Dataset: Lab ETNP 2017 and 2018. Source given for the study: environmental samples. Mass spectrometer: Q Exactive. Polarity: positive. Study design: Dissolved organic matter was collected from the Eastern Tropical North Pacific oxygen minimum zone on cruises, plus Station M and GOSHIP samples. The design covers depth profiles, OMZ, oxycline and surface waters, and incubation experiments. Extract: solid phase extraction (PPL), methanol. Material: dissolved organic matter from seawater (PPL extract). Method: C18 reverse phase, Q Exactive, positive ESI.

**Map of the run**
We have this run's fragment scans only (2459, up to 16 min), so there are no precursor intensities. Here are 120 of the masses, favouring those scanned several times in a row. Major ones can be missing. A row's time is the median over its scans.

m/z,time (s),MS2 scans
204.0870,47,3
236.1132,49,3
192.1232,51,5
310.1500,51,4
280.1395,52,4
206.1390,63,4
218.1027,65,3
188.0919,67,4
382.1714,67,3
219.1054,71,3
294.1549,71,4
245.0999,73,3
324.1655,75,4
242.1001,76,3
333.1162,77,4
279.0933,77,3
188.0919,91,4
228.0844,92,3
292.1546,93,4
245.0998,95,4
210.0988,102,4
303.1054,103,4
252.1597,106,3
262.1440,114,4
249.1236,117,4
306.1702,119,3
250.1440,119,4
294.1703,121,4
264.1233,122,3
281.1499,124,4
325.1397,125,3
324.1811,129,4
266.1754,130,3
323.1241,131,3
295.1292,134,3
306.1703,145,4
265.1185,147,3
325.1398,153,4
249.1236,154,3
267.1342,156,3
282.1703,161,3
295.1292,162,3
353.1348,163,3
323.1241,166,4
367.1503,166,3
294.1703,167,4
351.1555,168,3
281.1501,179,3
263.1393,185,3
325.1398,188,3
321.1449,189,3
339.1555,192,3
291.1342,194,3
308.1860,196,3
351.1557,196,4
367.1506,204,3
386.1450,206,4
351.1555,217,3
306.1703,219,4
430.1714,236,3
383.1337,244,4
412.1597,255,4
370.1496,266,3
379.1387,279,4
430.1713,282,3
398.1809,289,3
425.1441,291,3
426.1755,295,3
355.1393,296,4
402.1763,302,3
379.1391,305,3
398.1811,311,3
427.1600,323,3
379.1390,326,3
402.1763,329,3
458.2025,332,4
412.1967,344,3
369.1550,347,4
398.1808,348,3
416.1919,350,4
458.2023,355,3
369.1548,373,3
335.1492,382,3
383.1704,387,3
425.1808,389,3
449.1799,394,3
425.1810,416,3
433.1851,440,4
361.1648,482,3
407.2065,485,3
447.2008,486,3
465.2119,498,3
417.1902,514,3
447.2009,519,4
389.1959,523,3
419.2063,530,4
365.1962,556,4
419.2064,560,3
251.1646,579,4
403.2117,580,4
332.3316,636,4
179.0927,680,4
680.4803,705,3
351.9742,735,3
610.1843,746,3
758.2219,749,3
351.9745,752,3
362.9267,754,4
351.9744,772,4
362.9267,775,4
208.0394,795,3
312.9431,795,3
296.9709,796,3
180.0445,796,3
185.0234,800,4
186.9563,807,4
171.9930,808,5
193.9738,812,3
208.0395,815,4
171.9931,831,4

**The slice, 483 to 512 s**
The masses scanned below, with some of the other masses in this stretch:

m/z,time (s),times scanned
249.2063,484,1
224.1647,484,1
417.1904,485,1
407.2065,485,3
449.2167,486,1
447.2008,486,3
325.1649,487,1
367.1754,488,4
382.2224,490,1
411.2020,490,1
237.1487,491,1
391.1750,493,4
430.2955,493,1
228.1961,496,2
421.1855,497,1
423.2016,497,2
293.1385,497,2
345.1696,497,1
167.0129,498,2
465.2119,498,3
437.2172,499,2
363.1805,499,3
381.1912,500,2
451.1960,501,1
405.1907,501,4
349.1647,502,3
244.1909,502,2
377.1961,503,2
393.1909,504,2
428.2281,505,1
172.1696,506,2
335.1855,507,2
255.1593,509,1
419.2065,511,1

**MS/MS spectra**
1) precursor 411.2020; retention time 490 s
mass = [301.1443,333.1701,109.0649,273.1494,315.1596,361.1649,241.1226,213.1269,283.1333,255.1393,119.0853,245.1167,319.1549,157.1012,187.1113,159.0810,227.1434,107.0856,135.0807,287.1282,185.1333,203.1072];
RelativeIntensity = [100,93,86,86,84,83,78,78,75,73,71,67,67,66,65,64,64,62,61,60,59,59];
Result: Likely formula C21H30O8 ([M+H]+, ion C21H31O8+).
Assigned peaks:
107.0856 C8H11+
109.0649 C7H9O+
119.0853 C9H11+
135.0807 C9H11O+
157.1012 C12H13+
159.0810 C11H11O+
185.1333 C14H17+
187.1113 C13H15O+
203.1072 C13H15O2+
213.1269 C15H17O+ loss of C6H14O7
227.1434 C16H19O+ loss of C5H12O7
245.1167 C15H17O3+ loss of C6H14O5
273.1494 C17H21O3+ loss of C4H10O5
283.1333 C18H19O3+
301.1443 C18H21O4+
315.1596 C19H23O4+
319.1549 C18H23O5+ loss of C3H8O3
333.1701 C19H25O5+ loss of C2H6O3
361.1649 C20H25O6+

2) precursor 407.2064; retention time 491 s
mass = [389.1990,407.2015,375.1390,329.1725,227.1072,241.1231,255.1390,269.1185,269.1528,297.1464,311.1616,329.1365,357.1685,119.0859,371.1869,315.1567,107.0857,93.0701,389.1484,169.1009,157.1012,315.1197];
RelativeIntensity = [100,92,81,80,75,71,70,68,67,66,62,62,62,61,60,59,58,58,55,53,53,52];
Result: Ion formula probably C22H31O7+.

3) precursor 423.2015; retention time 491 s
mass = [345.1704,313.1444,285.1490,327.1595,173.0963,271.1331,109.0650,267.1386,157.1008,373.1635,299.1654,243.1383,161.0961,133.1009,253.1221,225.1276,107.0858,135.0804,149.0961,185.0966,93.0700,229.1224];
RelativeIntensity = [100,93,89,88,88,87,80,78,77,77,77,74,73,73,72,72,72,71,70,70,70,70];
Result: Likely formula C22H30O8 ([M+H]+, ion C22H31O8+).
Assigned peaks:
93.0700 C7H9+
107.0858 C8H11+
109.0650 C7H9O+
133.1009 C10H13+
135.0804 C9H11O+
149.0961 C10H13O+
157.1008 C12H13+
161.0961 C11H13O+
185.0966 C13H13O+
225.1276 C16H17O+ loss of C6H14O7
229.1224 C15H17O2+ loss of C7H14O6
243.1383 C16H19O2+ loss of C6H12O6
271.1331 C17H19O3+ loss of C5H12O5
285.1490 C18H21O3+ loss of C4H10O5
299.1654 C19H23O3+ loss of C3H8O5
313.1444 C19H21O4+
327.1595 C20H23O4+
345.1704 C20H25O5+ loss of C2H6O3

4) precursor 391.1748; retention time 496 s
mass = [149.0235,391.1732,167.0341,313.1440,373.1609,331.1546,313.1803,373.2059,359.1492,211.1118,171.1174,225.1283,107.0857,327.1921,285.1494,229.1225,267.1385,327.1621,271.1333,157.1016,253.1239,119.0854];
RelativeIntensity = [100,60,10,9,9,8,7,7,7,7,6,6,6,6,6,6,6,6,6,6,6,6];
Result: Formula candidates: C21H27O7+ 0.90. The first would be C21H26O7 as [M+H]+. If C21H27O7+: fragment formulas: 359.1492 C20H23O6+, 331.1546 C19H23O5+, 313.1803 C20H25O3+, 313.1440 C19H21O4+, 285.1494 C18H21O3+, 271.1333 C17H19O3+, 267.1385 C18H19O2+, 229.1225 C15H17O2+, 225.1283 C16H17O+, 211.1118 C15H15O+, 171.1174 C13H15+, 167.0341 C8H7O4+, 157.1016 C12H13+, 149.0235 C8H5O3+, 119.0854 C9H11+, 107.0857 C8H11+.

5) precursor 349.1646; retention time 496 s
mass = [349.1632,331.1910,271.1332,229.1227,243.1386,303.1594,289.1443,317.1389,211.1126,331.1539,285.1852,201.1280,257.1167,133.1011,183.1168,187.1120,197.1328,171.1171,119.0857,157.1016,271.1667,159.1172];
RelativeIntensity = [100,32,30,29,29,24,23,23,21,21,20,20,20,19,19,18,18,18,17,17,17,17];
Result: The ion is C19H25O6+.
Assigned peaks:
119.0857 C9H11+
133.1011 C10H13+
157.1016 C12H13+ loss of C7H12O6
159.1172 C12H15+ loss of C7H10O6
171.1171 C13H15+ loss of C6H10O6
183.1168 C14H15+ loss of C5H10O6
187.1120 C13H15O+ loss of C6H10O5
197.1328 C15H17+ loss of C4H8O6
201.1280 C14H17O+ loss of C5H8O5
211.1126 C15H15O+ loss of C4H10O5
229.1227 C15H17O2+ loss of C4H8O4
243.1386 C16H19O2+ loss of C3H6O4
257.1167 C16H17O3+ loss of C3H8O3
271.1332 C17H19O3+ loss of C2H6O3
289.1443 C17H21O4+ loss of C2H4O2
303.1594 C18H23O4+ loss of CH2O2
317.1389 C18H21O5+ loss of CH4O
331.1539 C19H23O5+ loss of H2O
349.1632 C19H25O6+ precursor

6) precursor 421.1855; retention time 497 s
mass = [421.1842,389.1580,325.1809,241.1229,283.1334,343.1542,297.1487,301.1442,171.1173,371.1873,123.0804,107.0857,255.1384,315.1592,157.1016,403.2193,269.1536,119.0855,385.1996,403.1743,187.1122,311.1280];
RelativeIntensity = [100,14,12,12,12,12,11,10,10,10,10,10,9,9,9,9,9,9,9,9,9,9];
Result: Likely formula C22H28O8 ([M+H]+, ion C22H29O8+).
Assigned peaks:
107.0857 C8H11+
119.0855 C9H11+
123.0804 C8H11O+
157.1016 C12H13+
171.1173 C13H15+
187.1122 C13H15O+
241.1229 C16H17O2+ loss of C6H12O6
255.1384 C17H19O2+ loss of C5H10O6
269.1536 C18H21O2+ loss of C4H8O6
283.1334 C18H19O3+ loss of C4H10O5
297.1487 C19H21O3+ loss of C3H8O5
301.1442 C18H21O4+ loss of C4H8O4
311.1280 C19H19O4+
315.1592 C19H23O4+ loss of C3H6O4
325.1809 C21H25O3+ loss of CH4O5
343.1542 C20H23O5+ loss of C2H6O3
403.1743 C22H27O7+ loss of H2O
421.1842 C22H29O8+ precursor

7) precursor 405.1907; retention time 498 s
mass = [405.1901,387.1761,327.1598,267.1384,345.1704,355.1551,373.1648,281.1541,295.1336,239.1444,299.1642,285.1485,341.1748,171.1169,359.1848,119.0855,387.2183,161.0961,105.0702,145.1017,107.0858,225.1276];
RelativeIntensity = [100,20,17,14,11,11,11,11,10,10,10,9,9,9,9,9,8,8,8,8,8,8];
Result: The ion is C22H29O7+.
Assigned peaks:
105.0702 C8H9+
107.0858 C8H11+
119.0855 C9H11+
145.1017 C11H13+
161.0961 C11H13O+
171.1169 C13H15+
225.1276 C16H17O+ loss of C6H12O6
239.1444 C17H19O+ loss of C5H10O6
267.1384 C18H19O2+ loss of C4H10O5
281.1541 C19H21O2+ loss of C3H8O5
285.1485 C18H21O3+ loss of C4H8O4
295.1336 C19H19O3+
299.1642 C19H23O3+ loss of C3H6O4
327.1598 C20H23O4+ loss of C2H6O3
341.1748 C21H25O4+ loss of CH2O2 + H2O
345.1704 C20H25O5+ loss of C2H4O2
355.1551 C21H23O5+
359.1848 C21H27O5+ loss of CH2O2
373.1648 C21H25O6+ loss of CH4O
405.1901 C22H29O7+ precursor

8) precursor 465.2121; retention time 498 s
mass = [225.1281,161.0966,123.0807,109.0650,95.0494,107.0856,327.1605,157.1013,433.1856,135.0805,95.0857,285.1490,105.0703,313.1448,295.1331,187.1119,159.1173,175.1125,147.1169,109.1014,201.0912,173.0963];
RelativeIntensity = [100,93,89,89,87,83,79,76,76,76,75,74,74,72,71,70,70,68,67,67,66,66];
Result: Likely formula C24H32O9 ([M+H]+, ion C24H33O9+).
Assigned peaks:
95.0494 C6H7O+
95.0857 C7H11+
105.0703 C8H9+
107.0856 C8H11+
109.0650 C7H9O+
109.1014 C8H13+
123.0807 C8H11O+
135.0805 C9H11O+
147.1169 C11H15+
157.1013 C12H13+
159.1173 C12H15+
161.0966 C11H13O+
175.1125 C12H15O+
187.1119 C13H15O+
201.0912 C13H13O2+
225.1281 C16H17O+
285.1490 C18H21O3+ loss of C6H12O6
313.1448 C19H21O4+ loss of C5H12O5
327.1605 C20H23O4+ loss of C4H10O5
433.1856 C23H29O8+ loss of CH4O

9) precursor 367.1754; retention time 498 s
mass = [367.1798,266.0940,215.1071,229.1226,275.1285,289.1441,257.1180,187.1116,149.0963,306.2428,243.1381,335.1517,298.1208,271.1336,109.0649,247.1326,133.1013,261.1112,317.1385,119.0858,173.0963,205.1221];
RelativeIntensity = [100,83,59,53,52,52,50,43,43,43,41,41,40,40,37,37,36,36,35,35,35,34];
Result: Likely formula C19H26O7 ([M+H]+, ion C19H27O7+).
Assigned peaks:
109.0649 C7H9O+
119.0858 C9H11+
133.1013 C10H13+
149.0963 C10H13O+
187.1116 C13H15O+ loss of C6H12O6
205.1221 C13H17O2+ loss of C6H10O5
215.1071 C14H15O2+ loss of C5H12O5
229.1226 C15H17O2+ loss of C4H10O5
243.1381 C16H19O2+ loss of C3H8O5
247.1326 C15H19O3+ loss of C4H8O4
257.1180 C16H17O3+
266.0940 C17H14O3+•
271.1336 C17H19O3+
275.1285 C16H19O4+ loss of C3H8O3
289.1441 C17H21O4+ loss of C2H6O3
298.1208 C18H18O4+•
317.1385 C18H21O5+
367.1798 C19H27O7+ precursor

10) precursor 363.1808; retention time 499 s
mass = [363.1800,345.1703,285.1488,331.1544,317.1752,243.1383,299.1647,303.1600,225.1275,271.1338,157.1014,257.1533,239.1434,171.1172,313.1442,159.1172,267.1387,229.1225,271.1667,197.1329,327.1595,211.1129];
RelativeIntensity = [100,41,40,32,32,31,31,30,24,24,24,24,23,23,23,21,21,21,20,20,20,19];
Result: Likely formula C20H26O6 ([M+H]+, ion C20H27O6+).
Assigned peaks:
157.1014 C12H13+
159.1172 C12H15+
171.1172 C13H15+ loss of C7H12O6
197.1329 C15H17+ loss of C5H10O6
211.1129 C15H15O+ loss of C5H12O5
225.1275 C16H17O+ loss of C4H10O5
229.1225 C15H17O2+ loss of C5H10O4
239.1434 C17H19O+ loss of C3H8O5
243.1383 C16H19O2+ loss of C4H8O4
257.1533 C17H21O2+ loss of C3H6O4
267.1387 C18H19O2+
271.1338 C17H19O3+ loss of C3H8O3
285.1488 C18H21O3+ loss of C2H6O3
299.1647 C19H23O3+ loss of CH2O2 + H2O
303.1600 C18H23O4+ loss of C2H4O2
313.1442 C19H21O4+
317.1752 C19H25O4+ loss of CH2O2
327.1595 C20H23O4+ loss of 2 H2O
331.1544 C19H23O5+ loss of CH4O
345.1703 C20H25O5+ loss of H2O
363.1800 C20H27O6+ precursor

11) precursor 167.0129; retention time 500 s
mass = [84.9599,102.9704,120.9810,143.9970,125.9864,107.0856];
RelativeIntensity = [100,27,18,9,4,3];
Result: Likely inorganic or metal-containing ion.

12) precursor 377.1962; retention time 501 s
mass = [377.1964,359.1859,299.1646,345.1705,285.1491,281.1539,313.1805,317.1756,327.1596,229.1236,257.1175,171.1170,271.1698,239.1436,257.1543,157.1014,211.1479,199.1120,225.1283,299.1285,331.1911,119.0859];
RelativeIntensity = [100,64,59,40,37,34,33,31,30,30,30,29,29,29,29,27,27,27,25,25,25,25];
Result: The ion is C21H29O6+.
Assigned peaks:
119.0859 C9H11+
157.1014 C12H13+
171.1170 C13H15+
199.1120 C14H15O+ loss of C7H14O5
211.1479 C16H19+ loss of C5H10O6
225.1283 C16H17O+ loss of C5H12O5
229.1236 C15H17O2+ loss of C6H12O4
239.1436 C17H19O+ loss of C4H10O5
257.1175 C16H17O3+ loss of C5H12O3
257.1543 C17H21O2+ loss of C4H8O4
271.1698 C18H23O2+ loss of C3H6O4
281.1539 C19H21O2+
285.1491 C18H21O3+ loss of C3H8O3
299.1285 C18H19O4+
299.1646 C19H23O3+ loss of C2H6O3
313.1805 C20H25O3+ loss of CH2O2 + H2O
317.1756 C19H25O4+ loss of C2H4O2
327.1596 C20H23O4+
331.1911 C20H27O4+ loss of CH2O2
345.1705 C20H25O5+ loss of CH4O
359.1859 C21H27O5+ loss of H2O
377.1964 C21H29O6+ precursor

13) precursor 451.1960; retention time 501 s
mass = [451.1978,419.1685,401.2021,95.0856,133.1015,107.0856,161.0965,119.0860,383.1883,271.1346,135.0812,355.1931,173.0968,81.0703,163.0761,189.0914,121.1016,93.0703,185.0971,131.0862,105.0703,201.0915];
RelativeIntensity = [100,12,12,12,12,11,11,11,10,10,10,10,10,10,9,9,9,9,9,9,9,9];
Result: Ion formula probably C23H31O9+. This scan alone may not settle the call.
Assigned peaks:
81.0703 C6H9+
93.0703 C7H9+
95.0856 C7H11+
105.0703 C8H9+
107.0856 C8H11+
119.0860 C9H11+
121.1016 C9H13+
131.0862 C10H11+
133.1015 C10H13+
135.0812 C9H11O+
161.0965 C11H13O+
163.0761 C10H11O2+
185.0971 C13H13O+
189.0914 C12H13O2+
201.0915 C13H13O2+
451.1978 C23H31O9+ precursor

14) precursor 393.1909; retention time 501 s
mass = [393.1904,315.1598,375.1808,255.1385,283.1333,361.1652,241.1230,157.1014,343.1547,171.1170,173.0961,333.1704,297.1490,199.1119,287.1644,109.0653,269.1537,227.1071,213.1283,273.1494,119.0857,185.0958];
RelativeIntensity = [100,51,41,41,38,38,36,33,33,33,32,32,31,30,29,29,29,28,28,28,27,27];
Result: The ion is C21H29O7+.
Assigned peaks:
109.0653 C7H9O+
119.0857 C9H11+
157.1014 C12H13+
171.1170 C13H15+
185.0958 C13H13O+
199.1119 C14H15O+ loss of C7H14O6
213.1283 C15H17O+ loss of C6H12O6
227.1071 C15H15O2+ loss of C6H14O5
241.1230 C16H17O2+ loss of C5H12O5
255.1385 C17H19O2+ loss of C4H10O5
269.1537 C18H21O2+ loss of C3H8O5
273.1494 C17H21O3+ loss of C4H8O4
283.1333 C18H19O3+
287.1644 C18H23O3+ loss of C3H6O4
297.1490 C19H21O3+
315.1598 C19H23O4+ loss of C2H6O3
333.1704 C19H25O5+ loss of C2H4O2
343.1547 C20H23O5+
361.1652 C20H25O6+ loss of CH4O
375.1808 C21H27O6+ loss of H2O
393.1904 C21H29O7+ precursor

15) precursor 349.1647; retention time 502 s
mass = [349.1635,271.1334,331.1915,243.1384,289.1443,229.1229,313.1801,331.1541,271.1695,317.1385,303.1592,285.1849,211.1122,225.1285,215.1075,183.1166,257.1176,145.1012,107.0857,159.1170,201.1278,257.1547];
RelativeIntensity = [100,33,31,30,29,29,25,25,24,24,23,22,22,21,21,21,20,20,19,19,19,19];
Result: The ion is C19H25O6+.
Assigned peaks:
107.0857 C8H11+
145.1012 C11H13+
159.1170 C12H15+ loss of C7H10O6
183.1166 C14H15+ loss of C5H10O6
201.1278 C14H17O+ loss of C5H8O5
211.1122 C15H15O+ loss of C4H10O5
215.1075 C14H15O2+ loss of C5H10O4
225.1285 C16H17O+ loss of C3H8O5
229.1229 C15H17O2+ loss of C4H8O4
243.1384 C16H19O2+ loss of C3H6O4
257.1176 C16H17O3+ loss of C3H8O3
257.1547 C17H21O2+ loss of C2H4O4
271.1334 C17H19O3+ loss of C2H6O3
271.1695 C18H23O2+ loss of CH2O4
289.1443 C17H21O4+ loss of C2H4O2
303.1592 C18H23O4+ loss of CH2O2
317.1385 C18H21O5+ loss of CH4O
331.1541 C19H23O5+ loss of H2O
349.1635 C19H25O6+ precursor

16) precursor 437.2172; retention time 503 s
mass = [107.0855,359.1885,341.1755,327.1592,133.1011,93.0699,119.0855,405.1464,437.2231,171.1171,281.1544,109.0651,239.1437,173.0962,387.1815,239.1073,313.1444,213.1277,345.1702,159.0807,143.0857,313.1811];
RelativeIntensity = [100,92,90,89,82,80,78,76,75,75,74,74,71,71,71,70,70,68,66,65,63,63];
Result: Likely formula C23H32O8 ([M+H]+, ion C23H33O8+).
Assigned peaks:
93.0699 C7H9+
107.0855 C8H11+
109.0651 C7H9O+
119.0855 C9H11+
133.1011 C10H13+
143.0857 C11H11+
159.0807 C11H11O+
171.1171 C13H15+
213.1277 C15H17O+
239.1073 C16H15O2+
239.1437 C17H19O+ loss of C6H14O7
313.1811 C20H25O3+ loss of C3H8O5
327.1592 C20H23O4+
341.1755 C21H25O4+
345.1702 C20H25O5+ loss of C3H8O3
387.1815 C22H27O6+

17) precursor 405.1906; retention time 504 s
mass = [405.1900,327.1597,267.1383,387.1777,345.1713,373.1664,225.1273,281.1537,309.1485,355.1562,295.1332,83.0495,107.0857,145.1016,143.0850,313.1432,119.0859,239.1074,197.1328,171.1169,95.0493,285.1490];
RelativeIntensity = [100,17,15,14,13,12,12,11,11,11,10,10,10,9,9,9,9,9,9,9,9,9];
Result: Likely formula C22H28O7 ([M+H]+, ion C22H29O7+).
Assigned peaks:
83.0495 C5H7O+
95.0493 C6H7O+
107.0857 C8H11+
119.0859 C9H11+
143.0850 C11H11+
145.1016 C11H13+
171.1169 C13H15+
197.1328 C15H17+
225.1273 C16H17O+ loss of C6H12O6
239.1074 C16H15O2+ loss of C6H14O5
267.1383 C18H19O2+ loss of C4H10O5
281.1537 C19H21O2+ loss of C3H8O5
285.1490 C18H21O3+ loss of C4H8O4
295.1332 C19H19O3+
309.1485 C20H21O3+
313.1432 C19H21O4+ loss of C3H8O3
327.1597 C20H23O4+ loss of C2H6O3
345.1713 C20H25O5+ loss of C2H4O2
373.1664 C21H25O6+ loss of CH4O
405.1900 C22H29O7+ precursor

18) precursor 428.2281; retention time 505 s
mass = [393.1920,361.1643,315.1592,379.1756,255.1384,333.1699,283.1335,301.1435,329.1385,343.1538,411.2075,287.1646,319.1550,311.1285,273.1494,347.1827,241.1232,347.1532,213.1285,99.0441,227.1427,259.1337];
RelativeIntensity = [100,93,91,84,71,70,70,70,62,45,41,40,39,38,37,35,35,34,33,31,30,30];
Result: Likely formula C21H30O8 ([M+NH4]+, ion C21H34NO8+).
Assigned peaks:
99.0441 C5H7O2+
213.1285 C15H17O+
227.1427 C16H19O+
283.1335 C18H19O3+
287.1646 C18H23O3+
301.1435 C18H21O4+
311.1285 C19H19O4+
315.1592 C19H23O4+
319.1550 C18H23O5+
329.1385 C19H21O5+
333.1699 C19H25O5+
343.1538 C20H23O5+
361.1643 C20H25O6+
379.1756 C20H27O7+
393.1920 C21H29O7+ loss of H2O + NH3

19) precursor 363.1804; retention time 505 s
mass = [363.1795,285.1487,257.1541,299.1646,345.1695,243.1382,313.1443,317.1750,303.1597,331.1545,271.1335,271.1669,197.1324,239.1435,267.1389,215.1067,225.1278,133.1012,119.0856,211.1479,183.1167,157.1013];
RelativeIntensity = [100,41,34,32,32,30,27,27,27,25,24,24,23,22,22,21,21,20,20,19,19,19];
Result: Likely formula C20H26O6 ([M+H]+, ion C20H27O6+).
Assigned peaks:
119.0856 C9H11+
133.1012 C10H13+
157.1013 C12H13+
183.1167 C14H15+ loss of C6H12O6
197.1324 C15H17+ loss of C5H10O6
211.1479 C16H19+ loss of C4H8O6
215.1067 C14H15O2+ loss of C6H12O4
225.1278 C16H17O+ loss of C4H10O5
239.1435 C17H19O+ loss of C3H8O5
243.1382 C16H19O2+ loss of C4H8O4
257.1541 C17H21O2+ loss of C3H6O4
267.1389 C18H19O2+
271.1335 C17H19O3+ loss of C3H8O3
285.1487 C18H21O3+ loss of C2H6O3
299.1646 C19H23O3+ loss of CH2O2 + H2O
303.1597 C18H23O4+ loss of C2H4O2
313.1443 C19H21O4+
317.1750 C19H25O4+ loss of CH2O2
331.1545 C19H23O5+ loss of CH4O
345.1695 C20H25O5+ loss of H2O
363.1795 C20H27O6+ precursor

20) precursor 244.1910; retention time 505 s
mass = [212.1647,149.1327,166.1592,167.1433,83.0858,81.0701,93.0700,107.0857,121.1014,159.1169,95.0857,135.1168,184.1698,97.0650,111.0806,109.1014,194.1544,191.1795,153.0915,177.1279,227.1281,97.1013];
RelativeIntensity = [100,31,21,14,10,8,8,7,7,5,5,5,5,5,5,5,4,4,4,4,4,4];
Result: Likely formula C13H25NO3 ([M+H]+, ion C13H26NO3+). Likely class: Fatty Acyls.
Assigned peaks:
81.0701 C6H9+ loss of C7H17NO3
83.0858 C6H11+ loss of C7H15NO3
93.0700 C7H9+
95.0857 C7H11+ loss of C6H15NO3
97.0650 C6H9O+ loss of C7H17NO2
107.0857 C8H11+
109.1014 C8H13+ loss of C5H13NO3
111.0806 C7H11O+ loss of C6H15NO2
121.1014 C9H13+
135.1168 C10H15+
149.1327 C11H17+
159.1169 C12H15+
166.1592 C11H20N+ loss of C2H6O3
167.1433 C11H19O+ loss of C2H7NO2
184.1698 C11H22NO+ loss of C2H4O2
194.1544 C12H20NO+
212.1647 C12H22NO2+ loss of CH4O

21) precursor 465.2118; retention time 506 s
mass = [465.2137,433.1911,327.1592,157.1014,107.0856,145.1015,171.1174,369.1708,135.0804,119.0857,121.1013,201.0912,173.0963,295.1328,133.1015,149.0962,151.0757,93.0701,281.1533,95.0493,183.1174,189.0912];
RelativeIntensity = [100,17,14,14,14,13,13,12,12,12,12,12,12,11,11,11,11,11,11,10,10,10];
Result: Likely formula C24H32O9 ([M+H]+, ion C24H33O9+). This scan alone may not settle the call.
Assigned peaks:
93.0701 C7H9+
95.0493 C6H7O+
107.0856 C8H11+
119.0857 C9H11+
121.1013 C9H13+
133.1015 C10H13+
135.0804 C9H11O+
145.1015 C11H13+
149.0962 C10H13O+
151.0757 C9H11O2+
157.1014 C12H13+
171.1174 C13H15+
183.1174 C14H15+
189.0912 C12H13O2+
201.0912 C13H13O2+
281.1533 C19H21O2+ loss of C5H12O7
327.1592 C20H23O4+ loss of C4H10O5
369.1708 C22H25O5+
465.2137 C24H33O9+ precursor

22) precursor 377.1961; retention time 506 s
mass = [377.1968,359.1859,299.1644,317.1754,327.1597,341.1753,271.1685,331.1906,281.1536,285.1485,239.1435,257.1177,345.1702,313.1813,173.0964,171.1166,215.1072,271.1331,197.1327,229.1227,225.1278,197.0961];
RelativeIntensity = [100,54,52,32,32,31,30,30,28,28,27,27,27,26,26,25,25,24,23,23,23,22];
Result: The ion is C21H29O6+.
Assigned peaks:
171.1166 C13H15+
197.0961 C14H13O+ loss of C7H16O5
197.1327 C15H17+ loss of C6H12O6
215.1072 C14H15O2+ loss of C7H14O4
225.1278 C16H17O+ loss of C5H12O5
229.1227 C15H17O2+ loss of C6H12O4
239.1435 C17H19O+ loss of C4H10O5
257.1177 C16H17O3+ loss of C5H12O3
271.1331 C17H19O3+ loss of C4H10O3
281.1536 C19H21O2+
285.1485 C18H21O3+ loss of C3H8O3
299.1644 C19H23O3+ loss of C2H6O3
313.1813 C20H25O3+ loss of CH2O2 + H2O
317.1754 C19H25O4+ loss of C2H4O2
327.1597 C20H23O4+
331.1906 C20H27O4+ loss of CH2O2
341.1753 C21H25O4+ loss of 2 H2O
345.1702 C20H25O5+ loss of CH4O
359.1859 C21H27O5+ loss of H2O
377.1968 C21H29O6+ precursor

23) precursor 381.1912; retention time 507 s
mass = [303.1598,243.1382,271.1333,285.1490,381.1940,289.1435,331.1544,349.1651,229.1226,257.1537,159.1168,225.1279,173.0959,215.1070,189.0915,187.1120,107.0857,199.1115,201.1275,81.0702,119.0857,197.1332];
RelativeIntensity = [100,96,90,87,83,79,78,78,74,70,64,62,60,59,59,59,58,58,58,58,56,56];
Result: Likely formula C20H28O7 ([M+H]+, ion C20H29O7+).
Assigned peaks:
81.0702 C6H9+
107.0857 C8H11+
119.0857 C9H11+
159.1168 C12H15+
187.1120 C13H15O+ loss of C7H14O6
189.0915 C12H13O2+ loss of C8H16O5
197.1332 C15H17+ loss of C5H12O7
199.1115 C14H15O+ loss of C6H14O6
201.1275 C14H17O+ loss of C6H12O6
215.1070 C14H15O2+ loss of C6H14O5
229.1226 C15H17O2+ loss of C5H12O5
243.1382 C16H19O2+ loss of C4H10O5
257.1537 C17H21O2+ loss of C3H8O5
271.1333 C17H19O3+
285.1490 C18H21O3+
289.1435 C17H21O4+ loss of C3H8O3
303.1598 C18H23O4+ loss of C2H6O3
331.1544 C19H23O5+
349.1651 C19H25O6+ loss of CH4O
381.1940 C20H29O7+ precursor

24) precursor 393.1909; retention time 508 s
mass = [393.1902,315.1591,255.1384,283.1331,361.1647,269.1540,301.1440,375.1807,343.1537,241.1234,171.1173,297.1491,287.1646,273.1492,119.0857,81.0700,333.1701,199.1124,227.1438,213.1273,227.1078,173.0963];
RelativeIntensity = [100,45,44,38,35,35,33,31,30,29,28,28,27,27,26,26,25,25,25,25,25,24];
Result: Likely formula C21H28O7 ([M+H]+, ion C21H29O7+).
Assigned peaks:
81.0700 C6H9+
119.0857 C9H11+
171.1173 C13H15+
199.1124 C14H15O+ loss of C7H14O6
213.1273 C15H17O+ loss of C6H12O6
227.1078 C15H15O2+ loss of C6H14O5
227.1438 C16H19O+ loss of C5H10O6
241.1234 C16H17O2+ loss of C5H12O5
255.1384 C17H19O2+ loss of C4H10O5
269.1540 C18H21O2+ loss of C3H8O5
273.1492 C17H21O3+ loss of C4H8O4
283.1331 C18H19O3+
287.1646 C18H23O3+ loss of C3H6O4
297.1491 C19H21O3+
301.1440 C18H21O4+ loss of C3H8O3
315.1591 C19H23O4+ loss of C2H6O3
333.1701 C19H25O5+ loss of C2H4O2
343.1537 C20H23O5+
361.1647 C20H25O6+ loss of CH4O
375.1807 C21H27O6+ loss of H2O
393.1902 C21H29O7+ precursor

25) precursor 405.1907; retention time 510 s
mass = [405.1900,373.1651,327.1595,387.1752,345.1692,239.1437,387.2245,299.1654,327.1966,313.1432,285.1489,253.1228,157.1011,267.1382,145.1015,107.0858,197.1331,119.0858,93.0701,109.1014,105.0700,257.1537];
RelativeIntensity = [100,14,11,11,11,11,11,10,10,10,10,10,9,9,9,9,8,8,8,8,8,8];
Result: Likely formula C22H28O7 ([M+H]+, ion C22H29O7+).
Assigned peaks:
93.0701 C7H9+
105.0700 C8H9+
107.0858 C8H11+
109.1014 C8H13+
119.0858 C9H11+
145.1015 C11H13+
157.1011 C12H13+
197.1331 C15H17+
239.1437 C17H19O+ loss of C5H10O6
253.1228 C17H17O2+ loss of C5H12O5
257.1537 C17H21O2+ loss of C5H8O5
267.1382 C18H19O2+ loss of C4H10O5
285.1489 C18H21O3+ loss of C4H8O4
299.1654 C19H23O3+ loss of C3H6O4
313.1432 C19H21O4+ loss of C3H8O3
327.1595 C20H23O4+ loss of C2H6O3
327.1966 C21H27O3+ loss of CH2O4
345.1692 C20H25O5+ loss of C2H4O2
373.1651 C21H25O6+ loss of CH4O
405.1900 C22H29O7+ precursor
Candidates for C22H28O7 [M+H]+, with the chance of each:
COC(=O)C1CC(OC)C(=O)C2C1(C)CCC1C(=O)OC(c3ccoc3)CC12C (0.26)
COC(=O)C=C1CCC2C(C(=O)C(=O)C3C(C)(C(=O)OC)C(=O)CCC23C)C1C (in silico) (0.03)
something else (0.71)

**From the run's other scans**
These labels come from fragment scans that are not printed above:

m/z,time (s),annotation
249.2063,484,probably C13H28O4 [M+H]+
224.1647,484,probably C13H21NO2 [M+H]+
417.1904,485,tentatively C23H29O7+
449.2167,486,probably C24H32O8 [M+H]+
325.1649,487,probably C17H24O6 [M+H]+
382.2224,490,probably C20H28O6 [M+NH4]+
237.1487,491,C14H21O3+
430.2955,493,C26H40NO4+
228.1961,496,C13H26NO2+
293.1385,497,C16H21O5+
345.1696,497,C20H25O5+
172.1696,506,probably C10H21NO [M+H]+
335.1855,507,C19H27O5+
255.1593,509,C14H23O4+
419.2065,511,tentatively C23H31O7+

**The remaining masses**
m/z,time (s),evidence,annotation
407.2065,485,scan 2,tentatively C22H31O7+
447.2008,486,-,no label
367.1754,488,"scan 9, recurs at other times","probably C19H26O7 [M+H]+ (perhaps background, or a peak's tail)"
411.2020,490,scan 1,probably C21H30O8 [M+H]+
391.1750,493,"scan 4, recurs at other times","no label (perhaps background, or a peak's tail)"
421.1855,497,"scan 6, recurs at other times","probably C22H28O8 [M+H]+ (perhaps background, or a peak's tail)"
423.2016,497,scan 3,probably C22H30O8 [M+H]+
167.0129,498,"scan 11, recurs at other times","probably an inorganic or metal-containing ion (perhaps background, or a peak's tail)"
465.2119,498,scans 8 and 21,probably C24H32O9 [M+H]+
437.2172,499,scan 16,probably C23H32O8 [M+H]+
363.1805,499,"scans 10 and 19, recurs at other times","probably C20H26O6 [M+H]+ (perhaps background, or a peak's tail)"
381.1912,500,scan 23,probably C20H28O7 [M+H]+
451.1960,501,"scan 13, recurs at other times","tentatively C23H31O9+ (perhaps background, or a peak's tail)"
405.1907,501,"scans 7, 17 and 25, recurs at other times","probably C22H28O7 [M+H]+ (perhaps background, or a peak's tail)"
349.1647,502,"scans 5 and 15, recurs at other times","C19H25O6+ (perhaps background, or a peak's tail)"
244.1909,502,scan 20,probably C13H25NO3 [M+H]+
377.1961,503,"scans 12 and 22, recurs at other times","C21H29O6+ (perhaps background, or a peak's tail)"
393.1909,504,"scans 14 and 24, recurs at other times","probably C21H28O7 [M+H]+ (perhaps background, or a peak's tail)"
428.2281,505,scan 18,probably C21H30O8 [M+NH4]+